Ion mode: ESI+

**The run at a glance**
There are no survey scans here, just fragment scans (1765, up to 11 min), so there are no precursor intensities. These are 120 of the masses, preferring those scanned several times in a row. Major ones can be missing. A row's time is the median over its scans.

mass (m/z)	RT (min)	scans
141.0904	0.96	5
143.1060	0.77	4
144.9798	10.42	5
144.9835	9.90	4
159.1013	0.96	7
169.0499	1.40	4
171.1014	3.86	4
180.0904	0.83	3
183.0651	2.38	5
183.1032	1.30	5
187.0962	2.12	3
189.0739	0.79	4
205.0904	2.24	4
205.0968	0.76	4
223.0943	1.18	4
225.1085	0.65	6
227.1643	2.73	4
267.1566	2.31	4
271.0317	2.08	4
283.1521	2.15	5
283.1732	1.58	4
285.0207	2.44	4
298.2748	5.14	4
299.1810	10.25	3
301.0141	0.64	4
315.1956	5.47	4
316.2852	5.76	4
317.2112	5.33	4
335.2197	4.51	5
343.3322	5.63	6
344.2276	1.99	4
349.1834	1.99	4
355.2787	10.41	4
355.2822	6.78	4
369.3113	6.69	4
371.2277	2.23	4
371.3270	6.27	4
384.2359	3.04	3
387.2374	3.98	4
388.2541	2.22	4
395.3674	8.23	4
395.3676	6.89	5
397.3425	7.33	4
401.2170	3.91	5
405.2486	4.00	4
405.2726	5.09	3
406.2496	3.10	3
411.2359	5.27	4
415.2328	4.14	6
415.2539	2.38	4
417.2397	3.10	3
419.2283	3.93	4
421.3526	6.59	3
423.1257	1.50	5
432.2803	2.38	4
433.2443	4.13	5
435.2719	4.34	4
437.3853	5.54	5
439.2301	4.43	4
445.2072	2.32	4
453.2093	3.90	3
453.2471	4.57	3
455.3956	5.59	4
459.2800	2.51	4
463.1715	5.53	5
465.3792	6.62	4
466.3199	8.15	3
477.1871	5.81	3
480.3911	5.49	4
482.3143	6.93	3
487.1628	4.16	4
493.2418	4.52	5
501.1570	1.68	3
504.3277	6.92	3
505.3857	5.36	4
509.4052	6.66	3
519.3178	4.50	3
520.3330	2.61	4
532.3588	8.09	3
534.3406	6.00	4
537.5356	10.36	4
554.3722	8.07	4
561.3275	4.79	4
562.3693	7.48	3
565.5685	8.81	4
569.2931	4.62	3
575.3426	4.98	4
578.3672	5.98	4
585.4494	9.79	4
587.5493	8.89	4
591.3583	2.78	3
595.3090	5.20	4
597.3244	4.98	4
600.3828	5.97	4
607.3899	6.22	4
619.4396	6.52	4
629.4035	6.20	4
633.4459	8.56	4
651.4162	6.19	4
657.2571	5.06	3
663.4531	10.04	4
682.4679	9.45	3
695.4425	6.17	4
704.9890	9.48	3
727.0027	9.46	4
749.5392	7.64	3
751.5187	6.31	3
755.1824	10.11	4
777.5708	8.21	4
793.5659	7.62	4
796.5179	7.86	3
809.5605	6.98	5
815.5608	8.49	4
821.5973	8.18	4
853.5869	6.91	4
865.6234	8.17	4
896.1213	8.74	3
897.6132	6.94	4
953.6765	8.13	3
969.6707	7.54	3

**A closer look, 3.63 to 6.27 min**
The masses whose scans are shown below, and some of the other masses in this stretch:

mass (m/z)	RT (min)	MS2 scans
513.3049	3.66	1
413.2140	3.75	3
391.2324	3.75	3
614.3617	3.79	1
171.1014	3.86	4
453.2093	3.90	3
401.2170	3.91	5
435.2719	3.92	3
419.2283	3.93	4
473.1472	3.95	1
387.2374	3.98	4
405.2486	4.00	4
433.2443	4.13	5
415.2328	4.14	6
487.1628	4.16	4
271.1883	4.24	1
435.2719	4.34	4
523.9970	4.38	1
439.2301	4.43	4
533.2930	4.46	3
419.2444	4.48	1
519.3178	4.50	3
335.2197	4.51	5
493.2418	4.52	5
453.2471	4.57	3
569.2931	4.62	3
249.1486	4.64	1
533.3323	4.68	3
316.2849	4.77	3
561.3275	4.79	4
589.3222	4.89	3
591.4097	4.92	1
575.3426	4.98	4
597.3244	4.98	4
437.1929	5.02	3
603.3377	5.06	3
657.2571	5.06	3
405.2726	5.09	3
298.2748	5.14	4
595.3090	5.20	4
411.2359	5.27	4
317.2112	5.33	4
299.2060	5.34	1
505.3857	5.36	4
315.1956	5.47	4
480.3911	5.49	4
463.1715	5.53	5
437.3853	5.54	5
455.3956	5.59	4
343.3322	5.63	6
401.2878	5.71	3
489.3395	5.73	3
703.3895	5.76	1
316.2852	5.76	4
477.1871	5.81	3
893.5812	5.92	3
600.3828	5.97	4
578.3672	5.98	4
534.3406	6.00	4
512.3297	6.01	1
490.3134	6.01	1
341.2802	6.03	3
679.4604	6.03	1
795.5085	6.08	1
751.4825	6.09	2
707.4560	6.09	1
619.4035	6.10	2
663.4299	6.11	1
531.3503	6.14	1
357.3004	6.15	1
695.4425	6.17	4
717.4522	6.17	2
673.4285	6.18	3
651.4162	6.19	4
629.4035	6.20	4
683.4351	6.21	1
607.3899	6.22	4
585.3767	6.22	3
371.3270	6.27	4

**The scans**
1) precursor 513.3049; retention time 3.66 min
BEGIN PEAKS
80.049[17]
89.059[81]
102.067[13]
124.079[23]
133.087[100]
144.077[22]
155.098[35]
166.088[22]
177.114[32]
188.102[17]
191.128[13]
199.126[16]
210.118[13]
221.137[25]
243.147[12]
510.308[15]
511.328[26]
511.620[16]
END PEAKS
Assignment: Low-mass fragments fit 89.059 C4H9O2+, 80.049 C5H6N+. Commonly read as 89.059 (polyethylene glycol unit), though other structures fit.

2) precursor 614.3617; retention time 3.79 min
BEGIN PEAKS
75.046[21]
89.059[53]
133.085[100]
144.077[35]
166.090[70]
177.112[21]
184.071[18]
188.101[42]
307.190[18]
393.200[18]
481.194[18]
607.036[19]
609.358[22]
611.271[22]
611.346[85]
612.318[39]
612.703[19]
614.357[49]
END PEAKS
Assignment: Low-mass fragments fit 144.077 C5H10N3O2+, 89.059 C4H9O2+. Commonly read as 89.059 (polyethylene glycol unit), though other structures fit.

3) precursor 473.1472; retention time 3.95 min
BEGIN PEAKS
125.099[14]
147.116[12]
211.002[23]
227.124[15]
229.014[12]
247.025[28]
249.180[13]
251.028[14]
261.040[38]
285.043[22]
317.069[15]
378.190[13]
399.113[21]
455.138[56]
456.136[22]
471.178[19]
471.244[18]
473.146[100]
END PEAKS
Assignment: Ion formula probably C24H26ClN2O6+.

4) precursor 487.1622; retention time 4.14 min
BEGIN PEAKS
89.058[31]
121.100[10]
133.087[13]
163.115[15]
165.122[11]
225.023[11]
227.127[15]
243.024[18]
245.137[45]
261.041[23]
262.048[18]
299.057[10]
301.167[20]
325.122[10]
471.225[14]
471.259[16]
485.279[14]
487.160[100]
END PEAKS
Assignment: Low-mass fragments fit 165.122 C6H17N2O3+.

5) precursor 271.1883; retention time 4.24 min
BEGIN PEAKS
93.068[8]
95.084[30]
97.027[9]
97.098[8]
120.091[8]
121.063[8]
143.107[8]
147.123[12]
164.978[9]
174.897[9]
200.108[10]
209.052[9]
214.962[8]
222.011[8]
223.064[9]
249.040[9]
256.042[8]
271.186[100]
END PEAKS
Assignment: No annotation.

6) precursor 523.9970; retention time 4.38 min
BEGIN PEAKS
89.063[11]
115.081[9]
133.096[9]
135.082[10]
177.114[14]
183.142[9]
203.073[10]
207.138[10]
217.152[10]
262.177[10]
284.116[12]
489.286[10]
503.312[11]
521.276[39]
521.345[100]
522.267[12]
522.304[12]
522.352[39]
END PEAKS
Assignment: Low-mass fragments fit 133.096 C5H13N2O2+.

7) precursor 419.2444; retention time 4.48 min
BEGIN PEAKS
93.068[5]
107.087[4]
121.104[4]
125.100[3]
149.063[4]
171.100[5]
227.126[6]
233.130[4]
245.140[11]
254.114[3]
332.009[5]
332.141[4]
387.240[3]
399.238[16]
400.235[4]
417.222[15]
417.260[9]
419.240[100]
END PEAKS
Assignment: Mass differences fit HF to 399.238.

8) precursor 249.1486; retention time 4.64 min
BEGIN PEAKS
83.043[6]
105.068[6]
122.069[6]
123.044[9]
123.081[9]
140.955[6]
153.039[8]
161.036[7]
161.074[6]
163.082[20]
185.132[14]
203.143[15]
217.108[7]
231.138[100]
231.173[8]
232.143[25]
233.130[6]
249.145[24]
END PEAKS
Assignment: C15H21O3+; most likely C15H20O3 as [M+H]+. No structure assigned. (p = 0.85).
Possible structures for C15H20O3 [M+H]+ (probability):
  Atractylenolide III, C=C1CCCC2(C)CC3(O)OC(=O)C(C)=C3CC12 10%
  none of these 90%
Assigned peaks:
  249.145 precursor
  231.138 C15H19O2+ (loss of H2O)
  203.143 C14H19O+ (loss of CH2O2)
  185.132 C14H17+ (loss of CH2O2 + H2O)
  123.044 C7H7O2+ (loss of C8H14O)

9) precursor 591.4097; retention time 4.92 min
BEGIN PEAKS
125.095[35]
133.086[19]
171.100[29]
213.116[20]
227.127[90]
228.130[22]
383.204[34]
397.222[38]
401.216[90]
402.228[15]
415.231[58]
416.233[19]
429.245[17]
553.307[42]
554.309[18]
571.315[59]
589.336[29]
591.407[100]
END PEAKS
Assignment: Low-mass fragments fit 133.086 C6H13O3+. Commonly read as 133.086 (polyethylene glycol unit), though other structures fit.

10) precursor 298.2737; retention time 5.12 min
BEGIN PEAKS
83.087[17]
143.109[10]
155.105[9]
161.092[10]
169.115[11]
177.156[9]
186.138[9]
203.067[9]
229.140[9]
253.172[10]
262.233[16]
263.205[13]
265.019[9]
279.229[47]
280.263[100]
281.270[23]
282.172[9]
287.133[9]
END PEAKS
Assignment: Ion formula C18H36NO2+; adduct and structure open.

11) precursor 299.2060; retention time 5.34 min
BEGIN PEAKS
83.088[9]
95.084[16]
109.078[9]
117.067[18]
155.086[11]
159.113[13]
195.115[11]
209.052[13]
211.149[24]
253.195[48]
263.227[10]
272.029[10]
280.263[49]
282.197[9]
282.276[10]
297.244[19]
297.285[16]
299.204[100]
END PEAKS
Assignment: Low-mass fragments fit 159.113 C7H15N2O2+.

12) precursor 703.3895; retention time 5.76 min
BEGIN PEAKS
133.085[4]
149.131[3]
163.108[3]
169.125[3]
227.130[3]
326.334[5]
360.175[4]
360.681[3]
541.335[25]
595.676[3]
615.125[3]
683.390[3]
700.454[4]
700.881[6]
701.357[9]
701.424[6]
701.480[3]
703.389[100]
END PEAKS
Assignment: Mass differences fit C6H10O5 to 541.335. Low-mass fragments fit 163.108 C6H15N2O3+, 149.131 C11H17+.

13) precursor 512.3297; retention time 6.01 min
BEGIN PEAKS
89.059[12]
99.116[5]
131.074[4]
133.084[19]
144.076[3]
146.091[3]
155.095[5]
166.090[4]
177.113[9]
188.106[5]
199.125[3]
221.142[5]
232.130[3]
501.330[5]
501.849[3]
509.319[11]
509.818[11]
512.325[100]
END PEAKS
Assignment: Low-mass fragments fit 144.076 C5H10N3O2+.

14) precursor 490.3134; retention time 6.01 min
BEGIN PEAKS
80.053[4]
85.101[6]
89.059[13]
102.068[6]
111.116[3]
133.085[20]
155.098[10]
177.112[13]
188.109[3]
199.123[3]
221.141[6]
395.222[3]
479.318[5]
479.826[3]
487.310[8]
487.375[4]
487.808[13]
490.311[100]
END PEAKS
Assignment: Low-mass fragments fit 111.116 C8H15+, 89.059 C4H9O2+, 85.101 C6H13+. Commonly read as 89.059 (polyethylene glycol unit), though other structures fit.

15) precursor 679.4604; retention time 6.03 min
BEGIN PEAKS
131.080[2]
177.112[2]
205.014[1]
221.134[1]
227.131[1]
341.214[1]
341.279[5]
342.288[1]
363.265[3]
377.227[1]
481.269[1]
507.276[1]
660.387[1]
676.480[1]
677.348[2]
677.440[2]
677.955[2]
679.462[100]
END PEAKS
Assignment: Ion formula probably C33H68NaO12+. This ion alone may not settle the call.

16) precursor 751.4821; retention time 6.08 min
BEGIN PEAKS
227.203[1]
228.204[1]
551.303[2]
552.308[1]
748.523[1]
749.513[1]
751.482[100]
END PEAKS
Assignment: Ion formula probably C36H72NaO14+. This scan alone may not settle the call.

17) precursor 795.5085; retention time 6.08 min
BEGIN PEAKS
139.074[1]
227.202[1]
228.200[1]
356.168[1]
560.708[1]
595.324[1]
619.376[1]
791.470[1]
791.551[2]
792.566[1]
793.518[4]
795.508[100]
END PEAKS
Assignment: Ion formula C38H76NaO15+; adduct and structure open. This ion alone may not settle the call.

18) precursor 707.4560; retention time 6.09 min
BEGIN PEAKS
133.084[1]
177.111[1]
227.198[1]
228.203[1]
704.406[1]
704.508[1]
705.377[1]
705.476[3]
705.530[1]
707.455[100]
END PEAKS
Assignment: Ion formula probably C34H68NaO13+. This scan alone may not settle the call.

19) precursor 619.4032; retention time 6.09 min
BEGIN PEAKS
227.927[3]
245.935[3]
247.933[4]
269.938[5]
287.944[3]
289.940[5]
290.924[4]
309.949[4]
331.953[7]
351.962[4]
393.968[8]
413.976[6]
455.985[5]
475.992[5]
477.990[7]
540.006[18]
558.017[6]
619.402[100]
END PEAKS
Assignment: Ion formula probably C30H60NaO11+. This scan alone may not settle the call.

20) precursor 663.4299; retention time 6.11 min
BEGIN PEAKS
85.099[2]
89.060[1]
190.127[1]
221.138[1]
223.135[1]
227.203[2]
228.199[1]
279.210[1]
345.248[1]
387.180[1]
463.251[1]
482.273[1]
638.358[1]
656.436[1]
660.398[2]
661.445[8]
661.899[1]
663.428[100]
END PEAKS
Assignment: Ion formula probably C32H64NaO12+. This ion alone may not settle the call.

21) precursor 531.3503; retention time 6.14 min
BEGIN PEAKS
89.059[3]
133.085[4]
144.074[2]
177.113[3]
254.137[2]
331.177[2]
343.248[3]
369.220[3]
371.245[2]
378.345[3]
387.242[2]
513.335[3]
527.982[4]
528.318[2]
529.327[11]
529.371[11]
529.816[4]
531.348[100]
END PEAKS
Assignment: Ion formula C26H52NaO9+; adduct and structure open. This ion alone may not settle the call.

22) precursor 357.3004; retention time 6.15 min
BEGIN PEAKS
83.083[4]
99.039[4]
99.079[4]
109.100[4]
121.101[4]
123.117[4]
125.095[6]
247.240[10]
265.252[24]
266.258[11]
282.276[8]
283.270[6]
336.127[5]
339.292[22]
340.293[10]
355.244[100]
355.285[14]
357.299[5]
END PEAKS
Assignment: Ion formula probably C21H41O4+.

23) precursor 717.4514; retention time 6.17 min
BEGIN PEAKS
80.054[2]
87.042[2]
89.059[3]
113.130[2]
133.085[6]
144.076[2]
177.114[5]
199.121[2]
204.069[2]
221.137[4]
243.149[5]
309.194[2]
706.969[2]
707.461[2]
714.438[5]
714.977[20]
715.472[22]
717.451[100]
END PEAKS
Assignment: Low-mass fragments fit 144.076 C5H10N3O2+, 89.059 C4H9O2+.

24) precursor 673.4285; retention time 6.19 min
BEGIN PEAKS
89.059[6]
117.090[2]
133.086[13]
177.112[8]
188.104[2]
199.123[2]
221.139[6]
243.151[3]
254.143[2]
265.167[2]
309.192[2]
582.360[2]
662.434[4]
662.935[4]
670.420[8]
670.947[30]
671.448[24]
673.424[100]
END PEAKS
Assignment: Low-mass fragments fit 133.086 C6H13O3+, 89.059 C4H9O2+. Commonly read as 133.086 (polyethylene glycol unit), 89.059 (polyethylene glycol unit), though other structures fit.

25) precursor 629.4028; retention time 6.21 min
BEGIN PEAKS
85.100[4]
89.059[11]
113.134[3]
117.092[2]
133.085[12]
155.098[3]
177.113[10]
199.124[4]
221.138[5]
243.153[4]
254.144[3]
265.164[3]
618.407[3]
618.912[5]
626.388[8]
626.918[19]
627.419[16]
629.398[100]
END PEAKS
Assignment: Low-mass fragments fit 89.059 C4H9O2+, 85.100 C6H13+. Commonly read as 89.059 (polyethylene glycol unit), though other structures fit.

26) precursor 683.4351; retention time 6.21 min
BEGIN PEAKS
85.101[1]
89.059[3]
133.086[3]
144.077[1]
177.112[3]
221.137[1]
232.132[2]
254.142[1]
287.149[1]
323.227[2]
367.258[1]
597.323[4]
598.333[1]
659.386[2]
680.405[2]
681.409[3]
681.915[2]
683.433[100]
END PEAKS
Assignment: Ion formula probably C37H63O11+. This scan alone may not settle the call.

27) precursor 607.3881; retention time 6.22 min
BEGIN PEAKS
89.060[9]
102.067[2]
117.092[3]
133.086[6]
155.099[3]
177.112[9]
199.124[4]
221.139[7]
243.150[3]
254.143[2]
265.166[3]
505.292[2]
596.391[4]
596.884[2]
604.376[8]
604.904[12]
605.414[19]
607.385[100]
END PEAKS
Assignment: Low-mass fragments fit 133.086 C6H13O3+, 89.060 C4H9O2+. Commonly read as 133.086 (polyethylene glycol unit), 89.060 (polyethylene glycol unit), though other structures fit.

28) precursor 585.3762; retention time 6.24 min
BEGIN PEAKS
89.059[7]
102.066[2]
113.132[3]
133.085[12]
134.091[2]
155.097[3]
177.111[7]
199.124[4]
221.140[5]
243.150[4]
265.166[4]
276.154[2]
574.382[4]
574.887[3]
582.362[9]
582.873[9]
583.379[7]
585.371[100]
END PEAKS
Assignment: Low-mass fragments fit 113.132 C8H17+, 102.066 C3H8N3O+.

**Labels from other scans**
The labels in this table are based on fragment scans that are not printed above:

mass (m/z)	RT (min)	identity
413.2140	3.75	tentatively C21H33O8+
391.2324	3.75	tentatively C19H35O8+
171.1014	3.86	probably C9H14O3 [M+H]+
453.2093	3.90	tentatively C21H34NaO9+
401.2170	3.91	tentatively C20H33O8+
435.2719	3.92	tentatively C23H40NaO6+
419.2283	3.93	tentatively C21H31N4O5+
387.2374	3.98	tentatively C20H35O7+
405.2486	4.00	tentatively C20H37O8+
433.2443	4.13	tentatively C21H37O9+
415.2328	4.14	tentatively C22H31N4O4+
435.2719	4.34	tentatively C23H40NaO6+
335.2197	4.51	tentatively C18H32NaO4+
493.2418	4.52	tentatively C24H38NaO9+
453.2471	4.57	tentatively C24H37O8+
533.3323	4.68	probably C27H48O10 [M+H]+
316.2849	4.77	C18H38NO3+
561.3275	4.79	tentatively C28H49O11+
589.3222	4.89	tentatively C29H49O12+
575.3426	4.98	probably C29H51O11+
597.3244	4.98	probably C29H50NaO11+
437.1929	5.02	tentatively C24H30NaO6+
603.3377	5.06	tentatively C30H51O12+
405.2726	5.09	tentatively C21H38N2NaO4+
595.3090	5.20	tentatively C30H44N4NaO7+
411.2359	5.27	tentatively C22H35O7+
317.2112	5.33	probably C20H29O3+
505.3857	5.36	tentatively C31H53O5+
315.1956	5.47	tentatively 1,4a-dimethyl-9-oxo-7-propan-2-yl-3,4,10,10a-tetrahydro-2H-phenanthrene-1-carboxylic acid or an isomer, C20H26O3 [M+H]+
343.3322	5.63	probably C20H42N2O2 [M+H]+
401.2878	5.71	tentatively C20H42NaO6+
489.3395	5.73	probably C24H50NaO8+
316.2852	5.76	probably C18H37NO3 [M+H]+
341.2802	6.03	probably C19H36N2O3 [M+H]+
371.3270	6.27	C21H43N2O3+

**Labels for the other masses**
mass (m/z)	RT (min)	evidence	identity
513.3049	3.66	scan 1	unassigned
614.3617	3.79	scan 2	unassigned
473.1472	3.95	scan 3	tentatively C24H26ClN2O6+
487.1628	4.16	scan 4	unassigned
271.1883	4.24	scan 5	unassigned
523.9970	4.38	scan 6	unassigned
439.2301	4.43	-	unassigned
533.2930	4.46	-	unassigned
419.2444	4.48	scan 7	unassigned
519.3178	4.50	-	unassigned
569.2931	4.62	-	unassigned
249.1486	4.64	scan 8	probably C15H20O3 [M+H]+
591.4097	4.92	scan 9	unassigned
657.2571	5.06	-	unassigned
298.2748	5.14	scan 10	probably C18H36NO2+
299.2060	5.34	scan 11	unassigned
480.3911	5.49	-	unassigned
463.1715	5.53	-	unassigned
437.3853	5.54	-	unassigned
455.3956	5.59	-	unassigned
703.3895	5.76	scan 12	unassigned
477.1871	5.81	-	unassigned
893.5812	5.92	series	likely an ethoxylated polymer, one of a series with steps of C2H4O
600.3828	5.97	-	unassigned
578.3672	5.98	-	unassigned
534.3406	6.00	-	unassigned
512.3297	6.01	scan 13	unassigned
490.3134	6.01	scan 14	unassigned
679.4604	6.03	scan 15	tentatively C33H68NaO12+
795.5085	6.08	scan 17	probably C38H76NaO15+, in a PEG-type series, so probably a contaminant
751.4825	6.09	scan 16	tentatively C36H72NaO14+, in a PEG-type series, so probably a contaminant
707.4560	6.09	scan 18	tentatively C34H68NaO13+, in a PEG-type series, so probably a contaminant
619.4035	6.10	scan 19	tentatively C30H60NaO11+, in a PEG-type series, so probably a contaminant
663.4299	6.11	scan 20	tentatively C32H64NaO12+, in a PEG-type series, so probably a contaminant
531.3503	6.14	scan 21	probably C26H52NaO9+
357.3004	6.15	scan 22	tentatively C21H41O4+
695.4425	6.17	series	likely an ethoxylated polymer, one of a series with steps of C2H4O
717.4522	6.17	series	likely an ethoxylated polymer, one of a series with steps of C2H4O
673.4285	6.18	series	likely an ethoxylated polymer, one of a series with steps of C2H4O
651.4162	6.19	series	likely an ethoxylated polymer, one of a series with steps of C2H4O
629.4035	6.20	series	likely an ethoxylated polymer, one of a series with steps of C2H4O
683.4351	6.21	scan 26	tentatively C37H63O11+
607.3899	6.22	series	likely an ethoxylated polymer, one of a series with steps of C2H4O
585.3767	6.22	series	likely an ethoxylated polymer, one of a series with steps of C2H4O